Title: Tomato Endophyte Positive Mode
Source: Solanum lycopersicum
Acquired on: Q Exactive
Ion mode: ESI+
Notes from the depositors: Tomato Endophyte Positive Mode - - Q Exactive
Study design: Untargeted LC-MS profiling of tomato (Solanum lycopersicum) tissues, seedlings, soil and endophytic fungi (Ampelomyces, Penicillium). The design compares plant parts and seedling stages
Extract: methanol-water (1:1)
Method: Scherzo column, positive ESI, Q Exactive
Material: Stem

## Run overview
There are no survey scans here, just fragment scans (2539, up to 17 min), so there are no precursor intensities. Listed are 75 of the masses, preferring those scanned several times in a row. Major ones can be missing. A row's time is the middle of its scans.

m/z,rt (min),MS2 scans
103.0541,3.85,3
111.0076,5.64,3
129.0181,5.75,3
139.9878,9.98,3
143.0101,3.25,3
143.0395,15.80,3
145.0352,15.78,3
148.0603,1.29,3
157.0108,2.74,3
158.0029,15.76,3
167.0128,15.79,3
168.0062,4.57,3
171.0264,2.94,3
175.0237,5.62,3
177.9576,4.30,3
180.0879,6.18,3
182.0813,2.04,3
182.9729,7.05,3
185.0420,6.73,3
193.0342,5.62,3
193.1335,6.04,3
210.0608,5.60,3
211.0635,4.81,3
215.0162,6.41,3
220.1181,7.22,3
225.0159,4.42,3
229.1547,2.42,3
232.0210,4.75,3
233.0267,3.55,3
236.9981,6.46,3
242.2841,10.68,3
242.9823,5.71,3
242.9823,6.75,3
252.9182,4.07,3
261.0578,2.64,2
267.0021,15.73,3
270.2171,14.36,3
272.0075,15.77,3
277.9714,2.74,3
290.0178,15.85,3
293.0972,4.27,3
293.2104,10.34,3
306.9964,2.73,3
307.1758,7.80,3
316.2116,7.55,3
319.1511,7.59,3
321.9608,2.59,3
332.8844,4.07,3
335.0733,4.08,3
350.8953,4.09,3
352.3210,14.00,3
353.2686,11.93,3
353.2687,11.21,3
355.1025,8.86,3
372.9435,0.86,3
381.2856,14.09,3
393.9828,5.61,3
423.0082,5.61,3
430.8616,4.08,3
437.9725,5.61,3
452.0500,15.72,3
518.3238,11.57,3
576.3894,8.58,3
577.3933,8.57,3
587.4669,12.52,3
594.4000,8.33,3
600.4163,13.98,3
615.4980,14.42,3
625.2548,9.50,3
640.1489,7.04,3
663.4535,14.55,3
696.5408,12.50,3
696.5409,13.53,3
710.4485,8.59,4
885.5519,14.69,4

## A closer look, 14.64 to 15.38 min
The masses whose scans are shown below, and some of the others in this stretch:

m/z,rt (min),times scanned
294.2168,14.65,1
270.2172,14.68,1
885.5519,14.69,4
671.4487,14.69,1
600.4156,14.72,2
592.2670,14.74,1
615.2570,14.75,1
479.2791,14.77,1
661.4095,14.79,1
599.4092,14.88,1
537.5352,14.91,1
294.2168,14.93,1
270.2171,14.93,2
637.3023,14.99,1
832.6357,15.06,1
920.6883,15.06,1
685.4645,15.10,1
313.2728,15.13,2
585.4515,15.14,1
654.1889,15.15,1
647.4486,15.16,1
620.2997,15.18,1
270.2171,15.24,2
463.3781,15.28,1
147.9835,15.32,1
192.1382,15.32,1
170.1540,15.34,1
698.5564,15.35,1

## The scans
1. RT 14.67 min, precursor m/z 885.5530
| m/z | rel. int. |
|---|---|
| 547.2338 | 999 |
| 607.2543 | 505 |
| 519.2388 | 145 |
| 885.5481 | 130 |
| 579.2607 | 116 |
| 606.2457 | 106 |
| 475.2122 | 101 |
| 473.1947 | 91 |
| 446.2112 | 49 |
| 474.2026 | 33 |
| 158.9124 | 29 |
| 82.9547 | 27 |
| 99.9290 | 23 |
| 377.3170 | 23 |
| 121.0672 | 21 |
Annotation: Tentatively Pheophytin-b, C=Cc1c(C)c2cc3nc(c4c5[nH]c(cc6nc(cc1[nH]2)C(C=O)=C6CC)c(C)c5C(=O)C4C(=O)OC)C(CCC(=O)OCC=C(C)CCCC(C)CCCC(C)CCCC(C)C)C3C or a related isomer (C55H72N4O6, [M+H]+). (p = 0.64). Likely class: Tetrapyrroles and derivatives.
Peak formulas, by exact mass:
446.2112 C31H28NO2+
473.1947 C29H29O6+
519.2388 C32H31N4O3+
547.2338 C33H31N4O4+
579.2607 C34H35N4O5+
606.2457 C35H34N4O6+•
607.2543 C35H35N4O6+
885.5481 C55H73N4O6+ (precursor)

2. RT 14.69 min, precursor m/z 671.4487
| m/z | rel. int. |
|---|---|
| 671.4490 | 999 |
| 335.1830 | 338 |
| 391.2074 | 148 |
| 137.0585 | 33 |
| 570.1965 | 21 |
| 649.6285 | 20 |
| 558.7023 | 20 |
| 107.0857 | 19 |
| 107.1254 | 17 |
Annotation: Likely formula C38H64O8 ([M+Na]+, ion C38H64NaO8+). (p = 0.70).
Peak formulas, by exact mass:
107.0857 C8H11+
335.1830 C17H28NaO5+
391.2074 C20H32NaO6+
671.4490 C38H64NaO8+ (precursor)

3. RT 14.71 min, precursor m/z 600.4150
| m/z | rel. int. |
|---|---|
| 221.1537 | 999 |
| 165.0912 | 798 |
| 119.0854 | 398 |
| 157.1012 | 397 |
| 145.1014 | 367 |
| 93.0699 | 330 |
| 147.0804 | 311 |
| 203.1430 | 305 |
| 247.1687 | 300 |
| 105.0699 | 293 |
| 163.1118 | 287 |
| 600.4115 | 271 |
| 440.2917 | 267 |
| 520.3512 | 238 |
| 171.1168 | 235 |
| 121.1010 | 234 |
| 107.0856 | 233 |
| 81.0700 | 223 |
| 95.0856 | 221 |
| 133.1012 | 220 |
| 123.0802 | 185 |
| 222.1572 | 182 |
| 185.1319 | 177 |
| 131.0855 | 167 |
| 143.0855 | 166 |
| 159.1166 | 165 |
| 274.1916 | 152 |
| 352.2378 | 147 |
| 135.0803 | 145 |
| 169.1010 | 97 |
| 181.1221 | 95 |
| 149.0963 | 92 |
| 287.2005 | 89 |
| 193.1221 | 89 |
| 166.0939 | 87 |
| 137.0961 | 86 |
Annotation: By mass alone: 171.1168 C13H15+, 169.1010 C13H13+, 163.1118 C11H15O+, 159.1166 C12H15+, 157.1012 C12H13+, 149.0963 C10H13O+, 145.1014 C11H13+, 143.0855 C11H11+, 137.0961 C9H13O+, 135.0803 C9H11O+, 133.1012 C10H13+, 131.0855 C10H11+, 123.0802 C8H11O+, 121.1010 C9H13+, 119.0854 C9H11+, 107.0856 C8H11+, 105.0699 C8H9+, 95.0856 C7H11+, 93.0699 C7H9+, 81.0700 C6H9+.

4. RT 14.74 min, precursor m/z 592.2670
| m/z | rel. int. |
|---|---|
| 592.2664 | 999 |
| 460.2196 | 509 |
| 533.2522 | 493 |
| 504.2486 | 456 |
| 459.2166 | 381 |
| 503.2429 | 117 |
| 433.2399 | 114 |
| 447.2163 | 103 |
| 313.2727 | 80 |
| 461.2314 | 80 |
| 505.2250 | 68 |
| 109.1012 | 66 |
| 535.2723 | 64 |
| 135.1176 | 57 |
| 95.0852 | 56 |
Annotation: By mass alone: 109.1012 C8H13+, 95.0852 C7H11+.

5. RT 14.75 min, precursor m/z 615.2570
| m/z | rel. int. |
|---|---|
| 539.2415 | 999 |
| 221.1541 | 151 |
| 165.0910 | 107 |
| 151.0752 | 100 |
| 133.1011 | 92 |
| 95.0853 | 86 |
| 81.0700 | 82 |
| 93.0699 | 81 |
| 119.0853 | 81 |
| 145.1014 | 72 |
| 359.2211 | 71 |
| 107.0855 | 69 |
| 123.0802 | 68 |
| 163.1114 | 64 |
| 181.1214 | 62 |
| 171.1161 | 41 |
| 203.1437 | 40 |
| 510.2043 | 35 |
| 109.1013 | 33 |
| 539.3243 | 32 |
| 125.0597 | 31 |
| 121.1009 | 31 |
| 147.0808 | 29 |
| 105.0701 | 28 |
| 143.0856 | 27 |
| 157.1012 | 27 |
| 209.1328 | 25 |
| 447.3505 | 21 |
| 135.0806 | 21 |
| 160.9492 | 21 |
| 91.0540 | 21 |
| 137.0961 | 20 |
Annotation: Candidate ion formulas, none certain: C36H39O9+ 0.19; C34H40NaO9+ 0.08. By mass alone: 145.1014 C11H13+, 133.1011 C10H13+, 119.0853 C9H11+, 107.0855 C8H11+, 95.0853 C7H11+, 93.0699 C7H9+, 81.0700 C6H9+.

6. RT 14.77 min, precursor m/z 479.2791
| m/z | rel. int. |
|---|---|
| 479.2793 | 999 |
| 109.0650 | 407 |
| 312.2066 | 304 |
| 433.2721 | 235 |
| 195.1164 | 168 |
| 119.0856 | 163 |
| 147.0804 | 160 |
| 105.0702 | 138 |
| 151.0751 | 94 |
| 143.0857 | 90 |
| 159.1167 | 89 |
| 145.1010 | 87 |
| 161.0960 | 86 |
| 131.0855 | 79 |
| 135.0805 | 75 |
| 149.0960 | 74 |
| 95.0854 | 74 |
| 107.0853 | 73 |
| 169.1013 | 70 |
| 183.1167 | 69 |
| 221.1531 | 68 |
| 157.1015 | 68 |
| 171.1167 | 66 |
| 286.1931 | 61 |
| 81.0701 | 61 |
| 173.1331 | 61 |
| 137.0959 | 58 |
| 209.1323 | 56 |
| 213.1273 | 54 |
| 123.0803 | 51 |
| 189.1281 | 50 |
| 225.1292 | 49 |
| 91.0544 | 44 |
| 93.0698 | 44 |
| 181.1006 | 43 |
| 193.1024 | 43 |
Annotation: The ion is C30H39O5+. (p = 0.98).
Peak formulas, by exact mass:
81.0701 C6H9+
91.0544 C7H7+
93.0698 C7H9+
95.0854 C7H11+
105.0702 C8H9+
107.0853 C8H11+
109.0650 C7H9O+
119.0856 C9H11+
123.0803 C8H11O+
131.0855 C10H11+
135.0805 C9H11O+
137.0959 C9H13O+
143.0857 C11H11+
145.1010 C11H13+
147.0804 C10H11O+
149.0960 C10H13O+
151.0751 C9H11O2+
157.1015 C12H13+
159.1167 C12H15+
161.0960 C11H13O+
169.1013 C13H13+
171.1167 C13H15+
173.1331 C13H17+
181.1006 C14H13+
183.1167 C14H15+
189.1281 C13H17O+
195.1164 C15H15+
209.1323 C16H17+
213.1273 C15H17O+
221.1531 C14H21O2+
286.1931 C19H26O2+•
433.2721 C29H37O3+ loss of CH2O2
479.2793 C30H39O5+ (precursor)

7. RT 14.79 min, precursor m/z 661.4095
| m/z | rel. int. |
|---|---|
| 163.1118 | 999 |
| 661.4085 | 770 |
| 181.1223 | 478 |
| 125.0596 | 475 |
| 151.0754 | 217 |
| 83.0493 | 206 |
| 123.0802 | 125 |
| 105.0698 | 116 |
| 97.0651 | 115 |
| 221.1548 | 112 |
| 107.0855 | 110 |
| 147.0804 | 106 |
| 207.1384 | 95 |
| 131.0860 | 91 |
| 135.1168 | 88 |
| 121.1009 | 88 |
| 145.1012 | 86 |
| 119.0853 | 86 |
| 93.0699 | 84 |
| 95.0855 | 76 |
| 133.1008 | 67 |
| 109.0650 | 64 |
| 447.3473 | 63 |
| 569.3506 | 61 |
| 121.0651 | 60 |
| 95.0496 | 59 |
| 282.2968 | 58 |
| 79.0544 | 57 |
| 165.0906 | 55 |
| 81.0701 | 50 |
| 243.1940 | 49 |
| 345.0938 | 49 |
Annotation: Candidate ion formulas, none certain: C41H57O7+ 0.73. Top candidate: [M+H]+ of C41H56O7. Assuming C41H57O7+: fragment formulas: 447.3473 C28H47O4+, 207.1384 C13H19O2+, 181.1223 C11H17O2+, 165.0906 C10H13O2+, 163.1118 C11H15O+, 151.0754 C9H11O2+, 147.0804 C10H11O+, 145.1012 C11H13+, 135.1168 C10H15+, 133.1008 C10H13+, 131.0860 C10H11+, 125.0596 C7H9O2+, 123.0802 C8H11O+, 121.1009 C9H13+, 121.0651 C8H9O+, 119.0853 C9H11+, 109.0650 C7H9O+, 107.0855 C8H11+, 105.0698 C8H9+, 97.0651 C6H9O+, 95.0855 C7H11+, 95.0496 C6H7O+, 93.0699 C7H9+, 83.0493 C5H7O+, 81.0701 C6H9+, 79.0544 C6H7+.

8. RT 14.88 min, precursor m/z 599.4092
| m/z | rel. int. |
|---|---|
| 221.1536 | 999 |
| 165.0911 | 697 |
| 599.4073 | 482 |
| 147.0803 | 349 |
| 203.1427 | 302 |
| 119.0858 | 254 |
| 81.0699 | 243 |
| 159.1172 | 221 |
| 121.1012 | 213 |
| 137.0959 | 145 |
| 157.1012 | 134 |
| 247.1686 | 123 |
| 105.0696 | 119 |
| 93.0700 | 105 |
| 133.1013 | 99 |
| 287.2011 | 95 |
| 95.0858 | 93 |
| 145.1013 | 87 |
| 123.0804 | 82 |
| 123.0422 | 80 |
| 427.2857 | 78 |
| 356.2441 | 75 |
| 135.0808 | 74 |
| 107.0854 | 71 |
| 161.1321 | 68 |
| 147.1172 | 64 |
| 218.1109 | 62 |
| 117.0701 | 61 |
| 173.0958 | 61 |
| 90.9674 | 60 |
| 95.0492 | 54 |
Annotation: Ion formula probably C40H55O4+. (p = 0.81).
Peak formulas, by exact mass:
81.0699 C6H9+
93.0700 C7H9+
95.0492 C6H7O+
95.0858 C7H11+
105.0696 C8H9+
107.0854 C8H11+
117.0701 C9H9+
119.0858 C9H11+
121.1012 C9H13+
123.0804 C8H11O+
133.1013 C10H13+
135.0808 C9H11O+
137.0959 C9H13O+
145.1013 C11H13+
147.0803 C10H11O+
147.1172 C11H15+
157.1012 C12H13+
159.1172 C12H15+
161.1321 C12H17+
165.0911 C10H13O2+
173.0958 C12H13O+
203.1427 C14H19O+
221.1536 C14H21O2+
247.1686 C16H23O2+
287.2011 C19H27O2+
427.2857 C27H39O4+ loss of C13H16
599.4073 C40H55O4+ (precursor)

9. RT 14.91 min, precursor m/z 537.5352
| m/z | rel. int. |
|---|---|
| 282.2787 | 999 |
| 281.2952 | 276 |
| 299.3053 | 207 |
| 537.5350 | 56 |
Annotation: Likely N-[2-(hexadecanoylamino)ethyl]hexadecanamide, CCCCCCCCCCCCCCCC(=O)NCCNC(=O)CCCCCCCCCCCCCCC or a close isomer (C34H68N2O2, [M+H]+). (p = 0.73). Likely class: Fatty Acyls.
Peak formulas, by exact mass:
281.2952 C18H37N2+
282.2787 C18H36NO+
299.3053 C18H39N2O+
537.5350 C34H69N2O2+ (precursor)

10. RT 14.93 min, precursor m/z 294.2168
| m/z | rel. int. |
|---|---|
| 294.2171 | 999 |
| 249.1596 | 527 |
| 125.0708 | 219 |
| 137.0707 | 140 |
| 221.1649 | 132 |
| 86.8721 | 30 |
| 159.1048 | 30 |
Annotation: Candidate ion formulas, none certain: C16H28N3O2+ 0.63. Top candidate: [M+H]+ of C16H27N3O2. Assuming C16H28N3O2+: assigned product ions: 249.1596 C14H21N2O2+, 221.1649 C13H21N2O+, 137.0707 C7H9N2O+, 125.0708 C6H9N2O+. Neutral losses: C2H7N to 249.1596.

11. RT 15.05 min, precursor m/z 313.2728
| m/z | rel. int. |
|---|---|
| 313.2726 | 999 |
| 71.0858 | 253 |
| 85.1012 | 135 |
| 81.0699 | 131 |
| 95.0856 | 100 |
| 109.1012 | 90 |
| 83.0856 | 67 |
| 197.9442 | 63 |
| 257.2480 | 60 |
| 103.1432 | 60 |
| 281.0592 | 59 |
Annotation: Probably MG 16:0, C19H38O4, as [M+H-H2O]+. (p = 0.76).
Peak formulas, by exact mass:
71.0858 C5H11+
81.0699 C6H9+
83.0856 C6H11+
85.1012 C6H13+
95.0856 C7H11+
109.1012 C8H13+
257.2480 C16H33O2+ loss of C3H4O
313.2726 C19H37O3+ (precursor)

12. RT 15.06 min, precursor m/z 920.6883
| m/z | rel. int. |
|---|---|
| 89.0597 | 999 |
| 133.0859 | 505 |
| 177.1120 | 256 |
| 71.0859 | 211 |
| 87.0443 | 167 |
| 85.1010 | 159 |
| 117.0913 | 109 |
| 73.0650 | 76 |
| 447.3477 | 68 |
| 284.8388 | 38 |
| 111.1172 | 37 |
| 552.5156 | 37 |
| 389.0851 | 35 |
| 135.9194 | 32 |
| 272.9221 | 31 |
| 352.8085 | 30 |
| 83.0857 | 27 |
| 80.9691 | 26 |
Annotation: Tentatively CCCCCCCCCCCCCCCCOCCOCCOCCOCCOCCOCCOCCOCCOCCOCCOCCOCCOCCOCCOCCO or a related isomer (C46H94O16, [M+NH4]+). (p = 0.51). Likely class: Organooxygen compounds.
Peak formulas, by exact mass:
71.0859 C5H11+
73.0650 C4H9O+
85.1010 C6H13+
87.0443 C4H7O2+
89.0597 C4H9O2+
117.0913 C6H13O2+
133.0859 C6H13O3+
177.1120 C8H17O4+
447.3477 C28H47O4+
Structure candidates for C46H94O16 [M+NH4]+, most likely first:
0.37 CCCCCCCCCCCCCCCCOCCOCCOCCOCCOCCOCCOCCOCCOCCOCCOCCOCCOCCOCCOCCO
0.63 something else

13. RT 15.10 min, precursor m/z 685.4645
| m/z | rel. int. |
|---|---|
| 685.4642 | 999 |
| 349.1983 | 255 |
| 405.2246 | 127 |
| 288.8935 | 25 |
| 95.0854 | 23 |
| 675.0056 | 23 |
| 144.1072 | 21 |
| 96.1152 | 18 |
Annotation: Candidate ion formulas, none certain: C39H66NaO8+ 0.37. By mass alone: 95.0854 C7H11+.

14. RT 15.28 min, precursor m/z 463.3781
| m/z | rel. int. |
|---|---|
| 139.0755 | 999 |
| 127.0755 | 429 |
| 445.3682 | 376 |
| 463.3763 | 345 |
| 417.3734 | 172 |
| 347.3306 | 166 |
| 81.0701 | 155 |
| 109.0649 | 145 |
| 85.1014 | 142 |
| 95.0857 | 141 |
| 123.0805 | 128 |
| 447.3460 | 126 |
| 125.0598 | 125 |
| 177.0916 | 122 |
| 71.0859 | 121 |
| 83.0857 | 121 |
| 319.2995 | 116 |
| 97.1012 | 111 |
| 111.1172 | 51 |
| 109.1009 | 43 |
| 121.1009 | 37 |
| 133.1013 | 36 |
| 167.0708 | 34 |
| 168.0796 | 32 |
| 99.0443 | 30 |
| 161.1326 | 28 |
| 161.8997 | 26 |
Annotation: The ion is C29H51O4+. (p = 0.98).
Peak formulas, by exact mass:
71.0859 C5H11+
81.0701 C6H9+
83.0857 C6H11+
85.1014 C6H13+
95.0857 C7H11+
97.1012 C7H13+
109.0649 C7H9O+
109.1009 C8H13+
111.1172 C8H15+
123.0805 C8H11O+
125.0598 C7H9O2+
127.0755 C7H11O2+
139.0755 C8H11O2+
177.0916 C11H13O2+
319.2995 C22H39O+ loss of C7H12O3
347.3306 C24H43O+ loss of C5H8O3
417.3734 C28H49O2+ loss of CH2O2
445.3682 C29H49O3+ loss of H2O
447.3460 C28H47O4+ loss of CH4
463.3763 C29H51O4+ (precursor)

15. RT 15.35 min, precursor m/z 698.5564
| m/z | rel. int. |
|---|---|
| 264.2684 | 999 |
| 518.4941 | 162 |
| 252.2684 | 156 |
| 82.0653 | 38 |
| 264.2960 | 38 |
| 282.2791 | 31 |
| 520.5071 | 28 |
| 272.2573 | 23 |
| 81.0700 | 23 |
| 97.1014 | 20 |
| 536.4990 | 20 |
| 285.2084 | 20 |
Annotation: The fragments point to hexosylceramide: HexCer 18:1;O2/16:1, C40H75NO8, [M+H]+. Double-bond positions are not determined.
Peak formulas, by exact mass:
252.2684 C17H34N+
264.2684 C18H34N+
518.4941 C34H64NO2+ loss of C6H12O6

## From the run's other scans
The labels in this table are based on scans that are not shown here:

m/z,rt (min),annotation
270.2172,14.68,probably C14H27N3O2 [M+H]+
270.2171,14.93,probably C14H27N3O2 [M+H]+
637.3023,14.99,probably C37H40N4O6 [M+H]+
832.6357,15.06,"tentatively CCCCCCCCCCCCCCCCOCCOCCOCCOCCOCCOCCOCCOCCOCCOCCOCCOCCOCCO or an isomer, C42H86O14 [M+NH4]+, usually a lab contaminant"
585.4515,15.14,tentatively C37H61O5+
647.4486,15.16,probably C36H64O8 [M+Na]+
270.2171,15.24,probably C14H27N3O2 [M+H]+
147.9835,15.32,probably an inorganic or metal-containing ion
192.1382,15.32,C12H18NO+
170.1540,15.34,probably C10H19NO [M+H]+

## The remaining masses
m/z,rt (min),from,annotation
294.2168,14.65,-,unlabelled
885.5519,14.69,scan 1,"tentatively Pheophytin-b or an isomer, C55H72N4O6 [M+H]+"
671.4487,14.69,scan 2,probably C38H64O8 [M+Na]+
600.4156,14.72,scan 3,unlabelled
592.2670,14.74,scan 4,unlabelled
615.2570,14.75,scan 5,unlabelled
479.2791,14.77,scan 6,C30H39O5+
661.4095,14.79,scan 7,unlabelled
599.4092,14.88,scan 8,tentatively C40H55O4+
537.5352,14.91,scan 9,"likely N-[2-(hexadecanoylamino)ethyl]hexadecanamide or an isomer, C34H68N2O2 [M+H]+, usually a lab contaminant"
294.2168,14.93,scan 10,unlabelled
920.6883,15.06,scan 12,"tentatively CCCCCCCCCCCCCCCCOCCOCCOCCOCCOCCOCCOCCOCCOCCOCCOCCOCCOCCOCCOCCO or an isomer, C46H94O16 [M+NH4]+, usually a lab contaminant"
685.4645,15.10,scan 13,unlabelled
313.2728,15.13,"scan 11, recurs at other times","likely MG 16:0, C19H38O4 [M+H-H2O]+ (perhaps background, or a peak's tail)"
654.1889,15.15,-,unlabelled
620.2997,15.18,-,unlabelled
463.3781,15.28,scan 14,C29H51O4+
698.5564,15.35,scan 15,"HexCer 18:1;O2/16:1, C40H75NO8 [M+H]+"